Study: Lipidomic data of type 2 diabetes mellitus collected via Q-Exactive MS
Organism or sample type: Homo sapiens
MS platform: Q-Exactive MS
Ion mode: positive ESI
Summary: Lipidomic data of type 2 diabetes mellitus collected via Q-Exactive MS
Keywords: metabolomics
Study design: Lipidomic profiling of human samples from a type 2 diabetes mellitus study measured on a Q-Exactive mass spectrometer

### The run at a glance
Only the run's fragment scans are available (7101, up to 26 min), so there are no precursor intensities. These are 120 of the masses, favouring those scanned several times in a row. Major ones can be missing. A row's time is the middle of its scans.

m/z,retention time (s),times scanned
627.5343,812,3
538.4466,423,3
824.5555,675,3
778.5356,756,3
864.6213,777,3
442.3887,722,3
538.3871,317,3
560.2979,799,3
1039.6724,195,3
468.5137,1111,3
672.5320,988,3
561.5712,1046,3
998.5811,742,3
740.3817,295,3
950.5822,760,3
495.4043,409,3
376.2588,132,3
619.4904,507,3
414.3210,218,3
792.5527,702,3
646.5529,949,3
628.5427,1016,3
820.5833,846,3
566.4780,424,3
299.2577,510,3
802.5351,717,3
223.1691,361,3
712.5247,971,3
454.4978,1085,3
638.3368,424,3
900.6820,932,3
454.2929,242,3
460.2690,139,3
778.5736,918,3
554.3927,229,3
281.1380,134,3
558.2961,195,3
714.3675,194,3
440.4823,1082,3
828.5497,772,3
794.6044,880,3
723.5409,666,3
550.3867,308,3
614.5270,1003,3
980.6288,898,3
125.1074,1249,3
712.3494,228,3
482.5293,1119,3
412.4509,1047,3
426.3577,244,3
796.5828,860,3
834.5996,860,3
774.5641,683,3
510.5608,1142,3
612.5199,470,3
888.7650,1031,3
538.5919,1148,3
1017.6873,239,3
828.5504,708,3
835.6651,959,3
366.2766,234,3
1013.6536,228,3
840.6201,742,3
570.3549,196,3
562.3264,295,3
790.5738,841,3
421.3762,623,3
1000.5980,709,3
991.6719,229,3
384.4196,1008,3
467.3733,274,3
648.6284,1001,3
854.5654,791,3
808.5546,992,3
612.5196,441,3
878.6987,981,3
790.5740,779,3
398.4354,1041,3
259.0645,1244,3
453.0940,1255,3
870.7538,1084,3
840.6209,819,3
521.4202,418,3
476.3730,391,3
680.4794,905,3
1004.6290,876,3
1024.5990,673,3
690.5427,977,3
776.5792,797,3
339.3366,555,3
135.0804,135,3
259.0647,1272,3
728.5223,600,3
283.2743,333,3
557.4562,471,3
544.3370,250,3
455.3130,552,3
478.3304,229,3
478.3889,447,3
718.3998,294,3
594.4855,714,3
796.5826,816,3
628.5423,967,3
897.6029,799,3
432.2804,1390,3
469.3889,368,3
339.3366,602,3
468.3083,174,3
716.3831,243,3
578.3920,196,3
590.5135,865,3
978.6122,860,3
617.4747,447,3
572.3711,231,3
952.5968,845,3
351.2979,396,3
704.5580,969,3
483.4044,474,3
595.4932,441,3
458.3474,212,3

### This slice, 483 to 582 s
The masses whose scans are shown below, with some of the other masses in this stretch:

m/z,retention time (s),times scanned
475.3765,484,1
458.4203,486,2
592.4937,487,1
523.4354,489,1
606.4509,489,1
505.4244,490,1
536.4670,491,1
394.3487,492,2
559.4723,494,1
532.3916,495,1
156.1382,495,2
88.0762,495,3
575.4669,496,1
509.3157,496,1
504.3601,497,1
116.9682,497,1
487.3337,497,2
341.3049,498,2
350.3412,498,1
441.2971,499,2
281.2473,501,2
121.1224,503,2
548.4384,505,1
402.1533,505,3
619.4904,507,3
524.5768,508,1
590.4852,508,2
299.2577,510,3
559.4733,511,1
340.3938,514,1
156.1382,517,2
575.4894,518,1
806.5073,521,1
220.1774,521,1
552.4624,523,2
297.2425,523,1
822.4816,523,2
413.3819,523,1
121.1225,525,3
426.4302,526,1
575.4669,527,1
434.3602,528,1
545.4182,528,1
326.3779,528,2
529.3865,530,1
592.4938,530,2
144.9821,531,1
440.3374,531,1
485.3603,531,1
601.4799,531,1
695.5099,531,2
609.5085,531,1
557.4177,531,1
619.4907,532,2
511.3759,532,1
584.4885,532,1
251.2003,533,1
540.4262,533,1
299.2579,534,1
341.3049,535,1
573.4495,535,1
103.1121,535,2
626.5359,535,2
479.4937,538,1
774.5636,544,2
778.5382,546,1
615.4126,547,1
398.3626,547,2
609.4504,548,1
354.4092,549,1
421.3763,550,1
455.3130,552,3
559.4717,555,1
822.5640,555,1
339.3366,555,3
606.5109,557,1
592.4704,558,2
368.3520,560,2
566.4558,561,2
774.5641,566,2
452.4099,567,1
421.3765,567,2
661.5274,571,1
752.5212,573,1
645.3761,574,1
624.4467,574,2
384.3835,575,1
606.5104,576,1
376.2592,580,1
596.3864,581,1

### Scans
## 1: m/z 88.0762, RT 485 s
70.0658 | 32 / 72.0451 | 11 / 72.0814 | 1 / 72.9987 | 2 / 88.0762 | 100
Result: Losses from the precursor: H2O to 70.0658. Fragment formulas: 72.0451 C3H6NO+, 70.0658 C4H8N+. Ion C4H10NO+, likely [M+H]+ of C4H9NO; structure open.

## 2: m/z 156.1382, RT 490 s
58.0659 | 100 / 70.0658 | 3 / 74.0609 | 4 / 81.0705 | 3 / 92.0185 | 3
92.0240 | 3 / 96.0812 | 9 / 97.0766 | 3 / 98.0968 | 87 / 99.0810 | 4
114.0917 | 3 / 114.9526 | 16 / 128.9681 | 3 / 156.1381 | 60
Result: Peaks explained: 98.0968 C6H12N+, 58.0659 C3H8N+. [M+H]+ of C9H17NO; best candidate, uncertain: Triacetonamine, CC1(C)CC(=O)CC(C)(C)N1.
Candidates for C9H17NO [M+H]+, with the chance of each: Triacetonamine, CC1(C)CC(=O)CC(C)(C)N1 (0.66); something else (0.34)

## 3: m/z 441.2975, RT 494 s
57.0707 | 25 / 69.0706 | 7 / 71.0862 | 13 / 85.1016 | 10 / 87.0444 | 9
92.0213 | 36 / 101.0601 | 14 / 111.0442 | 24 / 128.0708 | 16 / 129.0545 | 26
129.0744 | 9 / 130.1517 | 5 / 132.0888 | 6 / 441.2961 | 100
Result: By mass alone: 129.0545 C6H9O3+, 128.0708 C6H10NO2+, 111.0442 C6H7O2+, 101.0601 C5H9O2+, 71.0862 C5H11+.

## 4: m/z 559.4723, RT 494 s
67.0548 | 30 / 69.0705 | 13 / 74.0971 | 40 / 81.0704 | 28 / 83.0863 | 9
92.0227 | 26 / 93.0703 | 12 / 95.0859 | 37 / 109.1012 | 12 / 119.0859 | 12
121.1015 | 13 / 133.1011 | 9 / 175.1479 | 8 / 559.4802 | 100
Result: By mass alone: 121.1015 C9H13+, 95.0859 C7H11+, 81.0704 C6H9+, 74.0971 C4H12N+, 67.0548 C5H7+.

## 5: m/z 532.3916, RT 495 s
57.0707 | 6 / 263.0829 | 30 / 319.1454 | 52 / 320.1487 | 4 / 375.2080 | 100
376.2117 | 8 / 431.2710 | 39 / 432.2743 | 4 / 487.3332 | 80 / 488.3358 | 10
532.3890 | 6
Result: The ion is C32H55NO3P+.

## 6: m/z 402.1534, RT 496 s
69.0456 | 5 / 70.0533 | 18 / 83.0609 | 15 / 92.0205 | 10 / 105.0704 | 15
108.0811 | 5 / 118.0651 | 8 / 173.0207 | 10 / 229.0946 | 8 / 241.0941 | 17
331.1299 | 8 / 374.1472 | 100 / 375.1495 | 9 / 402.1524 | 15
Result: By mass alone: 118.0651 C8H8N+, 105.0704 C8H9+, 83.0609 C4H7N2+.

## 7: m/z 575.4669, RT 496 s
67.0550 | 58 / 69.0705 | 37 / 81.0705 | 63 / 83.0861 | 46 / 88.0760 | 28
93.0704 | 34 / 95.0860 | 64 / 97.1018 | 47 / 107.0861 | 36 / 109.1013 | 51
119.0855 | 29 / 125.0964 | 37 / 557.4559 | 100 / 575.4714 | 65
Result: Ion formula probably C36H63O5+.

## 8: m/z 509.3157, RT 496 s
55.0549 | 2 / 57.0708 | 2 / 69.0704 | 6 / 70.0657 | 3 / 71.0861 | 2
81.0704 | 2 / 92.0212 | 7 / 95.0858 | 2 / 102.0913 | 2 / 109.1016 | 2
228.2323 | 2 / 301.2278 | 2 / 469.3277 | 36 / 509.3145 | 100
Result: The ion is C30H47NaO3P+. Another ion of the same compound would help confirm this.

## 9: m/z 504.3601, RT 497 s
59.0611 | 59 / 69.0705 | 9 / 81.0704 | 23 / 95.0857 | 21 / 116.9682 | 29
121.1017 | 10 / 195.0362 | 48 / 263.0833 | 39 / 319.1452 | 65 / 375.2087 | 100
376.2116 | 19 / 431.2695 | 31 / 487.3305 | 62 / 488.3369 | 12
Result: The ion is C30H51NO3P+. Another ion of the same compound would help confirm this.

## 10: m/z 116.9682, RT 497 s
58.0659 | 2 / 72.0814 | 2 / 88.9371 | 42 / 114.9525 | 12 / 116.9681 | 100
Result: Likely inorganic or metal-containing ion.

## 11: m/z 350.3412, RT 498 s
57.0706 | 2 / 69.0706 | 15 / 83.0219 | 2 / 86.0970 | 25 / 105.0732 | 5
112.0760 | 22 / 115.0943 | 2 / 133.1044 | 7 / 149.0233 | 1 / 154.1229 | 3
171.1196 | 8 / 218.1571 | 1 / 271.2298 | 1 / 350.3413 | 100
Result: Peaks explained: 112.0760 C6H10NO+, 86.0970 C5H12N+. Ion C23H44NO+, likely [M+H]+ of C23H43NO; structure open.

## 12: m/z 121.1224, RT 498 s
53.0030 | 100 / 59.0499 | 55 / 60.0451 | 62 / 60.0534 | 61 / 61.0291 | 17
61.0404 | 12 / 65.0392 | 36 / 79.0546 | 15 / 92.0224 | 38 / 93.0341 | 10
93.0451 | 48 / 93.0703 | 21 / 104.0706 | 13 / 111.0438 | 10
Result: Not annotated.

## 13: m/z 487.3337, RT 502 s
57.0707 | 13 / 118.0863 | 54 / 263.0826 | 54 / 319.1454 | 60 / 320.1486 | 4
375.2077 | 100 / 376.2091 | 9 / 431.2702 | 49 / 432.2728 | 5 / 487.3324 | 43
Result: The ion is C30H48O3P+. This scan alone may not settle the call.

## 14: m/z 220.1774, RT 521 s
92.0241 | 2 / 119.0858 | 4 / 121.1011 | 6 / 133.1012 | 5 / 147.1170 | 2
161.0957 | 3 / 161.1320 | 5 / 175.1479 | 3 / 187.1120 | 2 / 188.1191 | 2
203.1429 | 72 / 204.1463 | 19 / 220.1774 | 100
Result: Not annotated.

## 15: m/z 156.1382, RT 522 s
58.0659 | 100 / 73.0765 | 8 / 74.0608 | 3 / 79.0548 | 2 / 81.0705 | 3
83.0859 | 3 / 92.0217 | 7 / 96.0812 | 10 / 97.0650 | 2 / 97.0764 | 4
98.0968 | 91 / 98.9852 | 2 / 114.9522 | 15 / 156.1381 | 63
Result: Fragment formulas: 98.0968 C6H12N+, 96.0812 C6H10N+, 58.0659 C3H8N+. [M+H]+ of C9H17NO; best candidate, uncertain: Triacetonamine, CC1(C)CC(=O)CC(C)(C)N1.
Candidates for C9H17NO [M+H]+, with the chance of each: Triacetonamine, CC1(C)CC(=O)CC(C)(C)N1 (0.66); something else (0.34)

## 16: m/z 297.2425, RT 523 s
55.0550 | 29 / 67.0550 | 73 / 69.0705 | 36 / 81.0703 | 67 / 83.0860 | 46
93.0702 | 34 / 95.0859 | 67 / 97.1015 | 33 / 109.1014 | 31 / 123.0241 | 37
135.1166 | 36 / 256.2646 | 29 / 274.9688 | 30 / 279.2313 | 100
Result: Assigned ions: 95.0859 C7H11+, 83.0860 C6H11+, 81.0703 C6H9+, 67.0550 C5H7+. The ion is C18H33O3+.

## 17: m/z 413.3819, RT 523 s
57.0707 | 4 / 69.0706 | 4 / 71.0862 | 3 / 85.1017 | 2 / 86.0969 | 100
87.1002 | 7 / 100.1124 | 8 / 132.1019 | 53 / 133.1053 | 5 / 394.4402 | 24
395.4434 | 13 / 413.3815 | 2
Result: Ion C25H50NO3+, likely [M+H]+ of C25H49NO3; structure open. What was isolated is the M+1 isotope of that ion.

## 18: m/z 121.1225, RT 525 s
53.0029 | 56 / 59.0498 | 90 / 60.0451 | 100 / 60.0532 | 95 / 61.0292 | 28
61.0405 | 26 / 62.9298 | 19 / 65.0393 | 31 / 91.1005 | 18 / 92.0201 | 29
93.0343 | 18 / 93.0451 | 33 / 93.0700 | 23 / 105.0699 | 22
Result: Unassigned.

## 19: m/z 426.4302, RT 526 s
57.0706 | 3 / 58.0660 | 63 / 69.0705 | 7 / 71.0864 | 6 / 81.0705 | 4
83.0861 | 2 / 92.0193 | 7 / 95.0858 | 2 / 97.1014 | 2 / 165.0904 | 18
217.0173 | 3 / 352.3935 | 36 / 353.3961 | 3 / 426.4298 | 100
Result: Peaks explained: 352.3935 C24H50N+, 81.0705 C6H9+, 71.0864 C5H11+, 69.0705 C5H9+, 58.0660 C3H8N+, 57.0706 C4H9+. Ion formula probably C27H56NO2+.

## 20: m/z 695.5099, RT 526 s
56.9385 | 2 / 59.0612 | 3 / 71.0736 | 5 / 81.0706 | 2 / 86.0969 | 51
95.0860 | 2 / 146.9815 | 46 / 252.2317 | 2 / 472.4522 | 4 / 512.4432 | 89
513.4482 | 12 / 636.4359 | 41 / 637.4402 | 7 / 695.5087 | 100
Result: Fragments: 636.4359 C34H64NNaO6P+, 86.0969 C5H12N+. The ion is C37H73N2NaO6P+. Class: Sphingolipids.

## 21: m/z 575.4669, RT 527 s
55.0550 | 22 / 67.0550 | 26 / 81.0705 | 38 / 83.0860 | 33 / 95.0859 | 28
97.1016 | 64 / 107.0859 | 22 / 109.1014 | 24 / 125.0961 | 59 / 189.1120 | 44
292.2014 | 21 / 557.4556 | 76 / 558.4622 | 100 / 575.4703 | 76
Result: Fragment formulas: 189.1120 C9H17O4+, 125.0961 C8H13O+, 97.1016 C7H13+, 95.0859 C7H11+, 83.0860 C6H11+, 81.0705 C6H9+. Ion C36H63O5+, likely [M+H]+ of C36H62O5; structure open.

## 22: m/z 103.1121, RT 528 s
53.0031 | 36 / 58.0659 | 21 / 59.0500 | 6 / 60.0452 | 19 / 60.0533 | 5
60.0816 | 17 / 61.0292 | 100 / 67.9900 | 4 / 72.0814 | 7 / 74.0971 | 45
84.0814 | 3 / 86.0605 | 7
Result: By mass alone: 74.0971 C4H12N+, 72.0814 C4H10N+.

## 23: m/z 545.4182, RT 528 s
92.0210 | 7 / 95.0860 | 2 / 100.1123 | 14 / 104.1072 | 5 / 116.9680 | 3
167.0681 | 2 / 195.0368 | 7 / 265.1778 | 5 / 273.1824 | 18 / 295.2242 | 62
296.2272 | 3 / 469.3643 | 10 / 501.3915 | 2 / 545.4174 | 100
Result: By mass alone: 104.1072 C5H14NO+, 100.1123 C6H14N+.

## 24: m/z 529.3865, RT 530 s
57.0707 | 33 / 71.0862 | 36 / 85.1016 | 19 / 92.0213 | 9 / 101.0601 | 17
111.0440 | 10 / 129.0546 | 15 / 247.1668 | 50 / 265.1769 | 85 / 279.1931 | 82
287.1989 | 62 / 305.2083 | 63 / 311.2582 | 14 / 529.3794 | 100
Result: By mass alone: 129.0546 C6H9O3+, 111.0440 C6H7O2+, 101.0601 C5H9O2+, 85.1016 C6H13+, 71.0862 C5H11+.

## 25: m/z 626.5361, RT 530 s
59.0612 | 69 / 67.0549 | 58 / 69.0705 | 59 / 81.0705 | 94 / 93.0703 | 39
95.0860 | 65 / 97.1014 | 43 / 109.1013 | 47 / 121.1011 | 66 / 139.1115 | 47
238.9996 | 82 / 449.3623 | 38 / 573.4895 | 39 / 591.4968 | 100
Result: Peaks explained: 121.1011 C9H13+, 95.0860 C7H11+, 81.0705 C6H9+, 69.0705 C5H9+. Ion C37H72NO6+, likely [M+NH4]+ of C37H68O6; structure open.

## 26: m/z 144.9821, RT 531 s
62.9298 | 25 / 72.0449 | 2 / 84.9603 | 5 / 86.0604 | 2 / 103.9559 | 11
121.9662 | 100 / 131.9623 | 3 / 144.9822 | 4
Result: Likely inorganic or metal-containing ion.

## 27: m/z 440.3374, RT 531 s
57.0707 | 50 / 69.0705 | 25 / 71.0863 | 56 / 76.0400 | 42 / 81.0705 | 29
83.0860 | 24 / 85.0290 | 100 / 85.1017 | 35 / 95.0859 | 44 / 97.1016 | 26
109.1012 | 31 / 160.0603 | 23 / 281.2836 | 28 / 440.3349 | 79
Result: By mass alone: 95.0859 C7H11+, 85.1017 C6H13+, 85.0290 C4H5O2+, 76.0400 C2H6NO2+, 71.0863 C5H11+.

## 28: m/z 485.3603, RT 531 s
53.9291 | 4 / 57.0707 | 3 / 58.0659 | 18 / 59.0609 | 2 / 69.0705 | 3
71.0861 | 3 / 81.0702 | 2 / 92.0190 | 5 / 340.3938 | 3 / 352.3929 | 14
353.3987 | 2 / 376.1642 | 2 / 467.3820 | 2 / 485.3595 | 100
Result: By mass alone: 81.0702 C6H9+, 71.0861 C5H11+, 69.0705 C5H9+, 59.0609 C2H7N2+.

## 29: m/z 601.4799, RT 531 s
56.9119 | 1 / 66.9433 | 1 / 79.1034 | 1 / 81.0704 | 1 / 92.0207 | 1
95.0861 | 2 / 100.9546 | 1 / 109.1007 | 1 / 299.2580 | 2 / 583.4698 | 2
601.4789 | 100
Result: Assigned ions: 583.4698 C36H64NaO4+, 299.2580 C18H35O3+, 109.1007 C8H13+, 95.0861 C7H11+, 81.0704 C6H9+. Ion formula probably C36H66NaO5+.

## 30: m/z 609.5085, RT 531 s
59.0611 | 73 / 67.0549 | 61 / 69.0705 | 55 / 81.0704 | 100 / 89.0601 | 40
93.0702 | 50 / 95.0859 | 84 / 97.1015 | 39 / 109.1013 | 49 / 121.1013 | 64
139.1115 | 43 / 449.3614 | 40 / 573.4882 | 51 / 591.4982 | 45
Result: Comes out with scan 25, and together they fit one molecule, C37H68O6, as [M+NH4]+ there and [M+H]+ here. So this ion is probably C37H69O6+.

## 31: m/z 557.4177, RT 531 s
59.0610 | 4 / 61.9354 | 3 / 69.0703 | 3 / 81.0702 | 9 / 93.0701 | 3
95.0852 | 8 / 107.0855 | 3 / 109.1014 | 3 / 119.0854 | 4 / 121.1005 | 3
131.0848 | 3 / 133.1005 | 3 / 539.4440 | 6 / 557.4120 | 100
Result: By mass alone: 119.0854 C9H11+, 109.1014 C8H13+, 95.0852 C7H11+, 81.0702 C6H9+, 59.0610 C2H7N2+.

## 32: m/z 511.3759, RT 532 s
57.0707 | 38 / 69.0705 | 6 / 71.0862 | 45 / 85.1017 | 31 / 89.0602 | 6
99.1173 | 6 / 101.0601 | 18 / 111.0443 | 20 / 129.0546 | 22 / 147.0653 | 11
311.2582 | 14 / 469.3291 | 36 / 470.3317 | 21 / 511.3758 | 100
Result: By mass alone: 129.0546 C6H9O3+, 111.0443 C6H7O2+, 101.0601 C5H9O2+, 85.1017 C6H13+, 71.0862 C5H11+.

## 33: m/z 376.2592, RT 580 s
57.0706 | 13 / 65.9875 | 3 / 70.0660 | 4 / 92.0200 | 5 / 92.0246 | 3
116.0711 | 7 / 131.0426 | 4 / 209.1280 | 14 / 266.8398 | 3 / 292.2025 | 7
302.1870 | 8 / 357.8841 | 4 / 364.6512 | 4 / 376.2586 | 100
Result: Fragments: 302.1870 C17H24N3O2+, 292.2025 C16H26N3O2+, 116.0711 C5H10NO2+, 57.0706 C4H9+. Ion formula probably C21H34N3O3+.

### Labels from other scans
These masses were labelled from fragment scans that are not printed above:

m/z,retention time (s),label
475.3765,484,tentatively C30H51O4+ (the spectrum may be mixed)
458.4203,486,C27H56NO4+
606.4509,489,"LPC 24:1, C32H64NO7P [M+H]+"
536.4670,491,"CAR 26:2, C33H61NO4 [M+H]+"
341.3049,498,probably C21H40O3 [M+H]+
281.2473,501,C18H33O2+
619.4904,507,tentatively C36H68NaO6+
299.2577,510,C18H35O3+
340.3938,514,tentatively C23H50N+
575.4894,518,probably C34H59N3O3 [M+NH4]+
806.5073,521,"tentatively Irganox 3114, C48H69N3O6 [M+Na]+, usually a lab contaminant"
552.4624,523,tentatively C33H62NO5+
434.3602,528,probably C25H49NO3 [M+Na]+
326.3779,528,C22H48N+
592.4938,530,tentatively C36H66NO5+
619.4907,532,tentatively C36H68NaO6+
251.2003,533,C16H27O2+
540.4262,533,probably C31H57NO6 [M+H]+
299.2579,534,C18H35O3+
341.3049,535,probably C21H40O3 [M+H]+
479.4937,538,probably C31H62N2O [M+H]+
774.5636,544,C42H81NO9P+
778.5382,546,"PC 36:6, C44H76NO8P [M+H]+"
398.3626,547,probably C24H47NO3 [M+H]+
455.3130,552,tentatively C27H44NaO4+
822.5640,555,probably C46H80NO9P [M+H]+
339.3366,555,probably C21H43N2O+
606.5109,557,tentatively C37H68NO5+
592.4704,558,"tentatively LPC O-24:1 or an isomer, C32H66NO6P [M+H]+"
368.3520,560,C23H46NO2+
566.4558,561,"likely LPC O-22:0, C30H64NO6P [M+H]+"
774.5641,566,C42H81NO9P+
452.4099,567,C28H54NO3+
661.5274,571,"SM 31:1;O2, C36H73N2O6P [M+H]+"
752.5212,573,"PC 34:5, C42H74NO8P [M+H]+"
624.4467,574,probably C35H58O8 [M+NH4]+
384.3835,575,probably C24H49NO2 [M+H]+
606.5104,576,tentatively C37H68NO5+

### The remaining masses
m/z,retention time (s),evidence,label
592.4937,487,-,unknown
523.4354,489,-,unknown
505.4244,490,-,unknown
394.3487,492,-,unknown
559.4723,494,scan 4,unknown
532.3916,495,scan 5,probably C32H55NO3P+
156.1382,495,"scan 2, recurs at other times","tentatively Triacetonamine, C9H17NO [M+H]+, usually a lab contaminant (perhaps background, or a peak's tail)"
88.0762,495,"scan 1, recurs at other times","probably C4H9NO [M+H]+ (perhaps background, or a peak's tail)"
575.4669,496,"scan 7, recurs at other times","tentatively C36H63O5+ (perhaps background, or a peak's tail)"
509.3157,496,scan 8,probably C30H47NaO3P+
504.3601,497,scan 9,probably C30H51NO3P+
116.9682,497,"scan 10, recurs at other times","probably an inorganic or metal-containing ion (perhaps background, or a peak's tail)"
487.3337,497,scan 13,probably C30H48O3P+
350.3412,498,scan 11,probably C23H43NO [M+H]+
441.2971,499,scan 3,unknown
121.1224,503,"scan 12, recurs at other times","unknown (perhaps background, or a peak's tail)"
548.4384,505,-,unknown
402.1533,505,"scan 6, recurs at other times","unknown (perhaps background, or a peak's tail)"
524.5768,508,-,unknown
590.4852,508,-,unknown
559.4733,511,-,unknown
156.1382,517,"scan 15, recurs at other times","tentatively Triacetonamine, C9H17NO [M+H]+, usually a lab contaminant (perhaps background, or a peak's tail)"
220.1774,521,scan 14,unknown
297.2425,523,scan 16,C18H33O3+
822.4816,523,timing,"probably [M+K]+ of the molecule that gives 806.5073 (tentatively Irganox 3114), usually a lab contaminant"
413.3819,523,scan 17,perhaps an isotope peak of C25H50NO3+
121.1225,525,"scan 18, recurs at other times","unknown (perhaps background, or a peak's tail)"
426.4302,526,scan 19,tentatively C27H56NO2+
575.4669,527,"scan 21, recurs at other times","probably C36H62O5 [M+H]+ (perhaps background, or a peak's tail)"
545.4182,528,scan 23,unknown
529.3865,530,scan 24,unknown
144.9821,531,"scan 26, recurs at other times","probably an inorganic or metal-containing ion (perhaps background, or a peak's tail)"
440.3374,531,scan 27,unknown
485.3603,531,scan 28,unknown
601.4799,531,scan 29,tentatively C36H66NaO5+
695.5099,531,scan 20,C37H73N2NaO6P+
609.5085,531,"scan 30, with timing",probably [M+H]+ of the molecule that gives 626.5359 (C37H68O6)
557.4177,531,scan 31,unknown
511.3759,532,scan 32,unknown
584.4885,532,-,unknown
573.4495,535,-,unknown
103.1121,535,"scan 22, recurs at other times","unknown (perhaps background, or a peak's tail)"
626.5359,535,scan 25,probably C37H68O6 [M+NH4]+
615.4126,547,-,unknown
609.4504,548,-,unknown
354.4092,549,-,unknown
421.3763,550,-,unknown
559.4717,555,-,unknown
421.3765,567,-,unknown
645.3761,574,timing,probably [M+K]+ of the molecule that gives 624.4467 (C35H58O8)
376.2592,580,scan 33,tentatively C21H34N3O3+
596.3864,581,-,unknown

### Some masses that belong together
- At 521 s, 2 masses probably come from one molecule, tentatively Irganox 3114 (C48H69N3O6), usually a lab contaminant: 806.5073 [M+Na]+ and 822.4816 [M+K]+.
- At 535 s, 2 masses probably come from one molecule, C37H68O6: 626.5359 [M+NH4]+ and 609.5085 [M+H]+.
- At 574 s, 2 masses probably come from one molecule, C35H58O8: 624.4467 [M+NH4]+ and 645.3761 [M+K]+.